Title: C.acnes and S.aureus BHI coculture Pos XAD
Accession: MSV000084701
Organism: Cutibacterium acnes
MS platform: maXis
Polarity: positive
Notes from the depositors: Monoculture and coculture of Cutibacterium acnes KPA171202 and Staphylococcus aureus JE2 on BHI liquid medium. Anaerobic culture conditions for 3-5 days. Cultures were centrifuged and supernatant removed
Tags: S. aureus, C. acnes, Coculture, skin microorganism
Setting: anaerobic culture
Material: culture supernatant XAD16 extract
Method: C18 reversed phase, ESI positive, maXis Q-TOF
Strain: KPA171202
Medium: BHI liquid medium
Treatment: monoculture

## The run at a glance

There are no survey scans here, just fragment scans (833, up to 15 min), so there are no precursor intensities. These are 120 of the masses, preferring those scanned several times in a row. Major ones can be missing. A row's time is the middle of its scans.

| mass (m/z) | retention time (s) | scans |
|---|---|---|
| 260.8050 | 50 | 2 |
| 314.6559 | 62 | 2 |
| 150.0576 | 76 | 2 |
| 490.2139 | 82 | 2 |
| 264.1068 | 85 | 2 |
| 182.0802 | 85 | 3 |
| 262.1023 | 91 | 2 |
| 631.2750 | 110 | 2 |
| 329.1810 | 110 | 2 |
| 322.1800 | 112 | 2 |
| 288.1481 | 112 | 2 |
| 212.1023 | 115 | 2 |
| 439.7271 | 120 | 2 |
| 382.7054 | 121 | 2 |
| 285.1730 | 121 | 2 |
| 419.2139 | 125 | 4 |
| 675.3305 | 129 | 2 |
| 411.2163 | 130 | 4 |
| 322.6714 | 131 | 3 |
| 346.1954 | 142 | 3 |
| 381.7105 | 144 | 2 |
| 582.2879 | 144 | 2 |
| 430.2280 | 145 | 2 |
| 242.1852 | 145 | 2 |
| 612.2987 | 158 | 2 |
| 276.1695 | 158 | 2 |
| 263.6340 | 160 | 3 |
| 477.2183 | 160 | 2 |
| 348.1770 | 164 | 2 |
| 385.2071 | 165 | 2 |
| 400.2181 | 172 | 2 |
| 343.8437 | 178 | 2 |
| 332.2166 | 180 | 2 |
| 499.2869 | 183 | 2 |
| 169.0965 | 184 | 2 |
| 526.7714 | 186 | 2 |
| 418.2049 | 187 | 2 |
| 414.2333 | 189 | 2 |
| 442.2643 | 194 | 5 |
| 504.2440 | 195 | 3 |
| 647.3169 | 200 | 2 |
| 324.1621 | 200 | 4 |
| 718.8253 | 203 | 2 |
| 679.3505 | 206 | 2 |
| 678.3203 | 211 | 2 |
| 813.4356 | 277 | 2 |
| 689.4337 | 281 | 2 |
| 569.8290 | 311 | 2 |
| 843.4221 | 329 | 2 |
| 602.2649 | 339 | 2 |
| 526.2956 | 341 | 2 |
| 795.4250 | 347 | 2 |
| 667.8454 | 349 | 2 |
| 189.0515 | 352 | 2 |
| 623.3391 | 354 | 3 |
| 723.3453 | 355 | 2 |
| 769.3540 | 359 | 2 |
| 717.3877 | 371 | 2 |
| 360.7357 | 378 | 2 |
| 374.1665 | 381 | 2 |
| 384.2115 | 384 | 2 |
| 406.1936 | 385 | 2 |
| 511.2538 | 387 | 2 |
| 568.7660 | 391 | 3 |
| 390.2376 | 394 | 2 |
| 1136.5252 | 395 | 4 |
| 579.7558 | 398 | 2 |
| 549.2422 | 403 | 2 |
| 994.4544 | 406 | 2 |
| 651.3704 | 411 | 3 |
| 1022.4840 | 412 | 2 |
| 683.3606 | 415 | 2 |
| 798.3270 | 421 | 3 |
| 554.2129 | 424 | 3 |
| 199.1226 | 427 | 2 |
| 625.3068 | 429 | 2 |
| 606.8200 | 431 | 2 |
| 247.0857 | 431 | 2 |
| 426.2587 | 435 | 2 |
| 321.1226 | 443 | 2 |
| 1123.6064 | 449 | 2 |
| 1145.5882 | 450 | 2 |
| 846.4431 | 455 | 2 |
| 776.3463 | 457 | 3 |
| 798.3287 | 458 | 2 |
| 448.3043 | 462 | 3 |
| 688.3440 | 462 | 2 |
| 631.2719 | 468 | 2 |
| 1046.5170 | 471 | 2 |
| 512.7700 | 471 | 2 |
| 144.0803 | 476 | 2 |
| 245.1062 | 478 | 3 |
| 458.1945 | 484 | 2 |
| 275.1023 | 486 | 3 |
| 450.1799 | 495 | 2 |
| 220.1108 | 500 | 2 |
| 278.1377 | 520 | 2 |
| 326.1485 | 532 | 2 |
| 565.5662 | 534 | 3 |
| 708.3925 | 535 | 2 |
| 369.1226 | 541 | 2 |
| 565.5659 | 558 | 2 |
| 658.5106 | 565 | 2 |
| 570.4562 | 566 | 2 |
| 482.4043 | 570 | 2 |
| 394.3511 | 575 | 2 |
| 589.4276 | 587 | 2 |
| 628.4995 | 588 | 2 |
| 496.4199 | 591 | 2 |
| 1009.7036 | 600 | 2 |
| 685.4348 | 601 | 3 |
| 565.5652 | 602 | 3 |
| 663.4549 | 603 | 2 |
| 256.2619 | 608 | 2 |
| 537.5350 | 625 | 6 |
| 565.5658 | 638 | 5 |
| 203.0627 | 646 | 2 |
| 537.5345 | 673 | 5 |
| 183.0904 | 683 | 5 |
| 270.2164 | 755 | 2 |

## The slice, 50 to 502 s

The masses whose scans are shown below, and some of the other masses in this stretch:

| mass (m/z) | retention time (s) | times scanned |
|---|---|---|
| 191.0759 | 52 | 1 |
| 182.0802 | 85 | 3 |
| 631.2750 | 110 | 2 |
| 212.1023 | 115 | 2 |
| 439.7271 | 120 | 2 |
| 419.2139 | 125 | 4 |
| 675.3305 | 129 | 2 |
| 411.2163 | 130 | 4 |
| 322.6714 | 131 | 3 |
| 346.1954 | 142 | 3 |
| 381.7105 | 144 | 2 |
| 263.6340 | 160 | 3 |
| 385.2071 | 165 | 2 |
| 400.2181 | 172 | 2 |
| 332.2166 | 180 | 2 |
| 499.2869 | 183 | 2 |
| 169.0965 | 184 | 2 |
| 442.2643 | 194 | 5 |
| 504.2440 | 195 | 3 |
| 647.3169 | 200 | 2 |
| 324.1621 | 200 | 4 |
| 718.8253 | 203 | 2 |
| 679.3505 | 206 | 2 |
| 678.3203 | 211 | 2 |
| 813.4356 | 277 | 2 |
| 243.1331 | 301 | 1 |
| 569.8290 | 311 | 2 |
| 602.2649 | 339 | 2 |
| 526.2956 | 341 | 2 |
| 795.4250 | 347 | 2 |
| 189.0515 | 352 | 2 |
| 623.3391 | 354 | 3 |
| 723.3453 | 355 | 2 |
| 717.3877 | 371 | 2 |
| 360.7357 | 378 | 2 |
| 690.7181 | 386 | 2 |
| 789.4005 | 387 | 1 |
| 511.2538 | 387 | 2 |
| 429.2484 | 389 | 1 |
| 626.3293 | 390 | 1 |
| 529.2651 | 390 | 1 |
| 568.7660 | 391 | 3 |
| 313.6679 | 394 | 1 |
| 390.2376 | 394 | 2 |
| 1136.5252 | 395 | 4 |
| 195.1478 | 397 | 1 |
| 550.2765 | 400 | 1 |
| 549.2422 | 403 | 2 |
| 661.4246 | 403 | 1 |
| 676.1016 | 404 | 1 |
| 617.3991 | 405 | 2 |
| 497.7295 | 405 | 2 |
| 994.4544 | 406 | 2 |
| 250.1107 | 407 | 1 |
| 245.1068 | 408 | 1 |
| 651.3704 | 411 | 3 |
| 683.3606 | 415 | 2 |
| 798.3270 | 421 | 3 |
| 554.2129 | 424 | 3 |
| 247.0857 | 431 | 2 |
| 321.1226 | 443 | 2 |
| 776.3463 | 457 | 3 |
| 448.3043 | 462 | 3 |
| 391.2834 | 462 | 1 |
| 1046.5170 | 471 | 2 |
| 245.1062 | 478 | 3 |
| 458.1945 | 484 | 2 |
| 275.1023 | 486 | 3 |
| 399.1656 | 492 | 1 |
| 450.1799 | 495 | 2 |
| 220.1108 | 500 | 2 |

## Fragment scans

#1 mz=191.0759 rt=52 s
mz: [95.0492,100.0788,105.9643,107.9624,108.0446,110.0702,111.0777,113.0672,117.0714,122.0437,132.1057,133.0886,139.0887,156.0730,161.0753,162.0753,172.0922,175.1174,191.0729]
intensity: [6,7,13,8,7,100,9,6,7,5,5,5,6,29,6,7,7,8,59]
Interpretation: Not annotated.

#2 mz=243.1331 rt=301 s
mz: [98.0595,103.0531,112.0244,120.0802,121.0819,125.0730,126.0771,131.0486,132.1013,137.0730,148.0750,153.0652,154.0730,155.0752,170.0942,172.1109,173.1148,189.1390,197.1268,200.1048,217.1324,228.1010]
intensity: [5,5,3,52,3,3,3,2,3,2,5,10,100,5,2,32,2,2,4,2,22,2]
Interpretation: Likely formula C11H18N2O4 ([M+H]+, ion C11H19N2O4+). (p = 0.95).
Annotated peaks:
98.0595 = C5H8NO+
103.0531 = C8H7+
120.0802 = C8H10N+
148.0750 = C9H10NO+
153.0652 = C7H9N2O2+ loss of C4H10O2
154.0730 = C7H10N2O2+•
Ranked candidates for C11H18N2O4 [M+H]+:
CC(C)CC1NC(=O)C(CCC(=O)O)NC1=O 0.13
CC(CC1NC(=O)C(C(C)C)NC1=O)C(=O)O (in silico) 0.05
Pyroglutamylleucine, CC(C)CC(NC(=O)C1CCC(=O)N1)C(=O)O 0.04
something else 0.78

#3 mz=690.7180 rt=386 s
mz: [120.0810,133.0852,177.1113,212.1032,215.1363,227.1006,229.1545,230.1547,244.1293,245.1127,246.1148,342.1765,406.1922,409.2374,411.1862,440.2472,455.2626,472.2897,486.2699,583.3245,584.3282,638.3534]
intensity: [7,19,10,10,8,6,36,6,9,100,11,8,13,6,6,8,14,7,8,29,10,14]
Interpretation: Low-mass fragments fit 120.0810 C8H10N+.

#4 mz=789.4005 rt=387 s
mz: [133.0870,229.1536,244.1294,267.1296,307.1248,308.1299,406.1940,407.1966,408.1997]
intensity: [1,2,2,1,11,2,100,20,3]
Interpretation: Best ion formula, uncertain: C36H58N6NaO12+. (p = 0.51)

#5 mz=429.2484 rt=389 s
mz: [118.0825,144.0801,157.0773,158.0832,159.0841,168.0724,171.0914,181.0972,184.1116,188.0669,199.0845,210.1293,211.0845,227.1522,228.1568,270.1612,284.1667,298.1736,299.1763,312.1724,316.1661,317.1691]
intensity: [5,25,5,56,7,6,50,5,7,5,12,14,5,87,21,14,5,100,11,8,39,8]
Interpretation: Likely formula C23H32N4O4 ([M+H]+, ion C23H33N4O4+). (p = 0.81).
Annotated peaks:
144.0801 = C10H10N+
158.0832 = C10H10N2+•
171.0914 = C11H11N2+
181.0972 = C9H13N2O2+
184.1116 = C13H14N+
270.1612 = C18H22O2+•
298.1736 = C14H24N3O4+

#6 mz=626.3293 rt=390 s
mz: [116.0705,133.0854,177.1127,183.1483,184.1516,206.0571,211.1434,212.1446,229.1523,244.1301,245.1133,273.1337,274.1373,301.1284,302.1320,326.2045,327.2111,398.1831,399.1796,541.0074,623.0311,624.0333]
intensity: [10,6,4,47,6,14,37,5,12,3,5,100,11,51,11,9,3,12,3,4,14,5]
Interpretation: Likely formula C31H43N7O7 ([M+H]+, ion C31H44N7O7+). (p = 0.85).
Annotated peaks:
116.0705 = C5H10NO2+
183.1483 = C10H19N2O+
211.1434 = C11H19N2O2+
398.1831 = C22H26N2O5+•

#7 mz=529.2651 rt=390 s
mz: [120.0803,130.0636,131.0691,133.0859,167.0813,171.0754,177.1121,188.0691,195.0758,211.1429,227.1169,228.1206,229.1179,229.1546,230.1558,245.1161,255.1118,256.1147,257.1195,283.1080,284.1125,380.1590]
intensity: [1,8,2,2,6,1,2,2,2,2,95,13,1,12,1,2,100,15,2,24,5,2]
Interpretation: Best ion formula, uncertain: C27H37N4O7+. This ion alone may not settle the call. (p = 0.59).
Annotated peaks:
167.0813 = C8H11N2O2+
227.1169 = C14H15N2O+
229.1546 = C11H21N2O3+
255.1118 = C15H15N2O2+
283.1080 = C16H15N2O3+

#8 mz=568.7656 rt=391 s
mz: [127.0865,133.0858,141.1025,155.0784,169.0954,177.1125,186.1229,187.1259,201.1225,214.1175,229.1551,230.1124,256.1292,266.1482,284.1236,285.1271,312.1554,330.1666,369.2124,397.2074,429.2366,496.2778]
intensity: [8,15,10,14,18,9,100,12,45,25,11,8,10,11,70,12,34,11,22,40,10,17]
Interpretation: Low-mass fragments fit 141.1025 C7H13N2O+, 133.0858 C6H13O3+, 127.0865 C6H11N2O+.

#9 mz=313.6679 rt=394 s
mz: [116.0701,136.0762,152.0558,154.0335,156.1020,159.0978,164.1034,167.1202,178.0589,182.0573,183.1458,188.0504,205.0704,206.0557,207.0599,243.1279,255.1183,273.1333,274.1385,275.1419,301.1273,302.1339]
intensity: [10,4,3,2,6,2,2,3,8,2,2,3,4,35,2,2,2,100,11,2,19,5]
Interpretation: Unassigned.

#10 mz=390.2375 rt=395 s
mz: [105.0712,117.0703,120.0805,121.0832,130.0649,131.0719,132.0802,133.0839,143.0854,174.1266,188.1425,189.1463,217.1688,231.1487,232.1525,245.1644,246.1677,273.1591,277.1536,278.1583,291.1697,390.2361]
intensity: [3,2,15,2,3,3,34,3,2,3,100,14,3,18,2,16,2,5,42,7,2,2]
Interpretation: Best ion formula, uncertain: C21H32N3O4+. (p = 0.78).
Annotated peaks:
120.0805 = C8H10N+
132.0802 = C9H10N+
188.1425 = C13H18N+
231.1487 = C14H19N2O+
245.1644 = C15H21N2O+
273.1591 = C16H21N2O2+
277.1536 = C15H21N2O3+
390.2361 = C21H32N3O4+ precursor

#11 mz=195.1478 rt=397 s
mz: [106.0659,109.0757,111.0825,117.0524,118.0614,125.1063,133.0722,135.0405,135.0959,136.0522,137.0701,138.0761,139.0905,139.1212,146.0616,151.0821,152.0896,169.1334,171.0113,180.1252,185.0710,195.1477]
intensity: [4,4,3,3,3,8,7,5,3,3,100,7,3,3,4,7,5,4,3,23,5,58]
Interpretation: The ion is C11H19N2O+. A better scan would help confirm this. (p = 0.98).
Annotated peaks:
125.1063 = C7H13N2+ loss of C4H6O
137.0701 = C7H9N2O+ loss of C4H10
180.1252 = C10H16N2O+•
195.1477 = C11H19N2O+ precursor

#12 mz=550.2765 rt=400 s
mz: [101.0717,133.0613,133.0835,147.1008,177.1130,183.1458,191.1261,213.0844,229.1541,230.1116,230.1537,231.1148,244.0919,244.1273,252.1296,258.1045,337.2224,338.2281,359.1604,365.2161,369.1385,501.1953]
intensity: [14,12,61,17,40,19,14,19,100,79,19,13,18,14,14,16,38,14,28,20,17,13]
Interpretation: Unassigned.

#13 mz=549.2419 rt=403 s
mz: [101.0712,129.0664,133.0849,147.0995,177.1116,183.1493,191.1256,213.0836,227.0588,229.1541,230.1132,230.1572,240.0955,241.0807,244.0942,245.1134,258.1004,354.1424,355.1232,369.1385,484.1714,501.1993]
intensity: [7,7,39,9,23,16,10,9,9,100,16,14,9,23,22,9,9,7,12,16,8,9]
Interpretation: Low-mass fragments fit 101.0712 C4H9N2O+.

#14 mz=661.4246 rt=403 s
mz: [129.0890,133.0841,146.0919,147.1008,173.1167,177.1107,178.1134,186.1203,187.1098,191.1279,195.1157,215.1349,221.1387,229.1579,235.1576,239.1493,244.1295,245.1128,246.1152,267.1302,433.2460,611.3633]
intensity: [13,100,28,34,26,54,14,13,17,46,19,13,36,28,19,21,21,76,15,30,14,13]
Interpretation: Low-mass fragments fit 173.1167 C9H17O3+, 146.0919 C5H12N3O2+.

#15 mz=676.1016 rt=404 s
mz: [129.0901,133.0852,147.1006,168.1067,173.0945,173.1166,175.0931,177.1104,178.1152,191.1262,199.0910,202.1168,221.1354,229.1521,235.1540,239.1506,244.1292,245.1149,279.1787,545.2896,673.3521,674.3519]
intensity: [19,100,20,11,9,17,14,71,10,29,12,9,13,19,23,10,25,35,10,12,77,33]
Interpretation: Low-mass fragments fit 173.1166 C9H17O3+.

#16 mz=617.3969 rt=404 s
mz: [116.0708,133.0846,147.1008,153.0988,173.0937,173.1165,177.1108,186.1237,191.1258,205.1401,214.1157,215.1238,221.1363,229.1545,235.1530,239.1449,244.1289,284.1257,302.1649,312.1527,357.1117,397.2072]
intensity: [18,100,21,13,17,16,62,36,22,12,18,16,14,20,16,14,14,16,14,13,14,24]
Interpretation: Low-mass fragments fit 116.0708 C5H10NO2+.

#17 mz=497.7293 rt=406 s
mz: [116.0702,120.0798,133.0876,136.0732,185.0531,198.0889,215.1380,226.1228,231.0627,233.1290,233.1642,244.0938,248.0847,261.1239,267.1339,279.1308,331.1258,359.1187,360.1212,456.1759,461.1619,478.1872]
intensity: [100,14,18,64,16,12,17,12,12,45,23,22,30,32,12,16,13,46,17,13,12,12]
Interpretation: Low-mass fragments fit 120.0798 C8H10N+, 116.0702 C5H10NO2+.

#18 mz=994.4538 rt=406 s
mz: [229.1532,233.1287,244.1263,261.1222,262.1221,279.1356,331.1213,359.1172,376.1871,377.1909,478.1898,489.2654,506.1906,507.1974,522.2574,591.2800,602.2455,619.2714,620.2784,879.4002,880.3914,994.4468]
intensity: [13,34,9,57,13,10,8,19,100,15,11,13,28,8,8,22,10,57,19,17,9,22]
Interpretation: Best ion formula, uncertain: C47H64N9O15+. (p = 0.61).
Annotated peaks:
229.1532 = C11H21N2O3+
233.1287 = C13H17N2O2+
261.1222 = C14H17N2O3+
994.4468 = C47H64N9O15+ precursor

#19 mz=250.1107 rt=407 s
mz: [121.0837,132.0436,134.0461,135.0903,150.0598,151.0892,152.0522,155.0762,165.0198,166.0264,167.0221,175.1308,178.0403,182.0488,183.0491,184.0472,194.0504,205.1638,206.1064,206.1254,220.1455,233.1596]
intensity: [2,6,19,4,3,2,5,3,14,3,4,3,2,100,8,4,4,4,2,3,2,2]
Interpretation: Tentatively N-(3-methylbut-2-enyl)-2-methylsulfanyl-7H-purin-6-amine, CSc1nc(NCC=C(C)C)c2[nH]cnc2n1 (C11H15N5S, [M+H]+). A better scan would help confirm this. (p = 0.53).
Annotated peaks:
134.0461 = C5H4N5+
152.0522 = C8H10NS+ loss of C3H6N4
182.0488 = C6H8N5S+ loss of C5H8
Ranked candidates for C11H15N5S [M+H]+:
N-(3-methylbut-2-enyl)-2-methylsulfanyl-7H-purin-6-amine, CSc1nc(NCC=C(C)C)c2[nH]cnc2n1 0.53
something else 0.47

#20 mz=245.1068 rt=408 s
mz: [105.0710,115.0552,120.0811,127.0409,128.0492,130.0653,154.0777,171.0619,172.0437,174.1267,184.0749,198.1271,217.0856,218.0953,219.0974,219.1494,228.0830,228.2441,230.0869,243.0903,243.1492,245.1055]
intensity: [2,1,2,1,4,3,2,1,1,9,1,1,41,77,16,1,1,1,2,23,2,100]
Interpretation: Best ion formula, uncertain: C17H13N2+. This spectrum alone may not be enough to confirm it.

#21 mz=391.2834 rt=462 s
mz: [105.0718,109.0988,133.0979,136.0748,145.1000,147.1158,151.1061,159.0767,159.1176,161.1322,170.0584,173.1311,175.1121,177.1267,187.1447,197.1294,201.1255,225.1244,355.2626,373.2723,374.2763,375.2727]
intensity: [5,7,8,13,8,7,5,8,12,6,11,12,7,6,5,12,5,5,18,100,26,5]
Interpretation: The ion is C24H39O4+. (p = 1.00). Likely class: Steroids and steroid derivatives.
Annotated peaks:
145.1000 = C11H13+
147.1158 = C11H15+
161.1322 = C12H17+
173.1311 = C13H17+
177.1267 = C12H17O+
355.2626 = C24H35O2+ loss of 2 H2O
373.2723 = C24H37O3+ loss of H2O

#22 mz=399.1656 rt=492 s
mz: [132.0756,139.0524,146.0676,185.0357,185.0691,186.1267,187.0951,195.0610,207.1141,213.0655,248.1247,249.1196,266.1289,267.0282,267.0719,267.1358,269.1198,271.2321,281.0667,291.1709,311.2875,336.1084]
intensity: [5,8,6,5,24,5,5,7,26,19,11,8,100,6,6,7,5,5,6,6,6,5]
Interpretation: Likely formula C20H22N4O5 ([M+H]+, ion C20H23N4O5+). (p = 0.91). Likely class: Carboxylic acids and derivatives.
Annotated peaks:
132.0756 = C4H10N3O2+
186.1267 = C13H16N+
187.0951 = C9H15O4+
213.0655 = C12H9N2O2+
248.1247 = C12H16N4O2+•
249.1196 = C8H17N4O5+
267.0719 = C10H11N4O5+
281.0667 = C14H9N4O3+
Ranked candidates for C20H22N4O5 [M+H]+:
CC(C)C(NC(=O)c1cc2c(cn1)[nH]c1ccccc12)C(=O)NC(CO)C(=O)O (in silico) 0.22
something else 0.78

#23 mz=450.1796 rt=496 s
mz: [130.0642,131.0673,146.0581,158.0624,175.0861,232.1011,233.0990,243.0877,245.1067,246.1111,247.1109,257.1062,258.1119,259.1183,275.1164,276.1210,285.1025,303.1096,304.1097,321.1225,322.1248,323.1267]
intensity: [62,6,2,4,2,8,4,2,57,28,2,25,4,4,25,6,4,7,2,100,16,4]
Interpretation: Low-mass fragments fit 130.0642 C9H8N+.

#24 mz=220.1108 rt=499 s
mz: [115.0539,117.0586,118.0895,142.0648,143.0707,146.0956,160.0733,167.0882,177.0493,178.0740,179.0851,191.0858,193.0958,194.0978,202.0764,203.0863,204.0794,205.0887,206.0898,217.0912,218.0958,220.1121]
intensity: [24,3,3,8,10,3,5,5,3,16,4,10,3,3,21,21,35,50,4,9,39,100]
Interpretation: Likely formula C16H13N ([M+H]+, ion C16H14N+). (p = 0.96).
Annotated peaks:
115.0539 = C9H7+
142.0648 = C10H8N+ loss of C6H6
179.0851 = C14H11+ loss of C2H3N
191.0858 = C15H11+ loss of CH3N
202.0764 = C16H10+•
204.0794 = C15H10N+ loss of CH4
205.0887 = C15H11N+•
220.1121 = C16H14N+ precursor

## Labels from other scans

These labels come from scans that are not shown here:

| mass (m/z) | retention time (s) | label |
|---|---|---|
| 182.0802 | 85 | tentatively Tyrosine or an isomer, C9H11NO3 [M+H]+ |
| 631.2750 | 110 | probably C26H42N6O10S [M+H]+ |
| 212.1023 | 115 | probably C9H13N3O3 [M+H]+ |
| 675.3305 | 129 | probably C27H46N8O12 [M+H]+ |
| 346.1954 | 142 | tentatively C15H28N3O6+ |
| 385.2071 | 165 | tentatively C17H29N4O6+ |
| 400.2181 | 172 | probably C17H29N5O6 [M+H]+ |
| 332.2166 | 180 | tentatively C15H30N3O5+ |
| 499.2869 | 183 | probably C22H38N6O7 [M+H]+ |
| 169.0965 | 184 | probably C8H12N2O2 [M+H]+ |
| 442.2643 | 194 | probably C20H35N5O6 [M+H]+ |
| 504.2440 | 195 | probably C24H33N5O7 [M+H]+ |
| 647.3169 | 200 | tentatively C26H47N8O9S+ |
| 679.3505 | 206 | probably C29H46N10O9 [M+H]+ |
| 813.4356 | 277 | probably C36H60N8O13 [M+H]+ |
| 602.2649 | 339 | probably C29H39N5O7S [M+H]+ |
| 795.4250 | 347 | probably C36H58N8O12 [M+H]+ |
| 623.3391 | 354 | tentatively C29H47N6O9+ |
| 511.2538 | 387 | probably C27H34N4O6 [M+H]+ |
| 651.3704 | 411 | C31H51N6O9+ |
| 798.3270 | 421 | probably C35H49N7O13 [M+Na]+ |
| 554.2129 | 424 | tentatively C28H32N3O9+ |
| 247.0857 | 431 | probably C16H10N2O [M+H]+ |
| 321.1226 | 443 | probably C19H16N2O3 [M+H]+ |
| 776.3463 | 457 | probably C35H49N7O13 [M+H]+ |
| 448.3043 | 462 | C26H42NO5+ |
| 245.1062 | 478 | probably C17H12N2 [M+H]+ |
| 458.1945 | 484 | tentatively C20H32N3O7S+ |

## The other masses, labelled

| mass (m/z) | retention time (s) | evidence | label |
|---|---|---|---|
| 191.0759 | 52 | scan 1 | not assigned |
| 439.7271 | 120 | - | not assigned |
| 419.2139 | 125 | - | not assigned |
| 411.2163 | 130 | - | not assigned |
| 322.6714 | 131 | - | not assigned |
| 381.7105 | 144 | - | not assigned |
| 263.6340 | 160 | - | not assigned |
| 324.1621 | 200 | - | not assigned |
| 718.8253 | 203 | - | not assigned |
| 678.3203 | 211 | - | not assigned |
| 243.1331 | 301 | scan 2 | probably C11H18N2O4 [M+H]+ |
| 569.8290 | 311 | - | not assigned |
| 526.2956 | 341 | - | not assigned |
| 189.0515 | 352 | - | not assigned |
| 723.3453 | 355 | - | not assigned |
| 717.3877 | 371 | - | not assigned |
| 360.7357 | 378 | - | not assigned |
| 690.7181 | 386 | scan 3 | not assigned |
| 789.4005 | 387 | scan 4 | tentatively C36H58N6NaO12+ |
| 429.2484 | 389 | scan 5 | probably C23H32N4O4 [M+H]+ |
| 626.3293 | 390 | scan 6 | probably C31H43N7O7 [M+H]+ |
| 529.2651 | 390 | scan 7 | tentatively C27H37N4O7+ |
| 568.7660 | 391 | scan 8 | not assigned |
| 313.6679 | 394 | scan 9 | not assigned |
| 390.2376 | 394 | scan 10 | tentatively C21H32N3O4+ |
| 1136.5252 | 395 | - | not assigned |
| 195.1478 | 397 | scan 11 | probably C11H19N2O+ |
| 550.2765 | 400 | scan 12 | not assigned |
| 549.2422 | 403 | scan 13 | not assigned |
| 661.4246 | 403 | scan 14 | not assigned |
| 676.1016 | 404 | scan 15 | not assigned |
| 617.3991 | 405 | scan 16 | not assigned |
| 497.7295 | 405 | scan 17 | not assigned |
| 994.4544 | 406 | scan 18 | tentatively C47H64N9O15+ |
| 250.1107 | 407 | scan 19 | tentatively N-(3-methylbut-2-enyl)-2-methylsulfanyl-7H-purin-6-amine, C11H15N5S [M+H]+ |
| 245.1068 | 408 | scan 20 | tentatively C17H13N2+ |
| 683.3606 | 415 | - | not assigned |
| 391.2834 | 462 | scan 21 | C24H39O4+ |
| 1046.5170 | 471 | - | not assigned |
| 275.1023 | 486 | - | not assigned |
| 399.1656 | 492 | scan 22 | probably C20H22N4O5 [M+H]+ |
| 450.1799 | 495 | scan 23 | not assigned |
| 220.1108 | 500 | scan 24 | probably C16H13N [M+H]+ |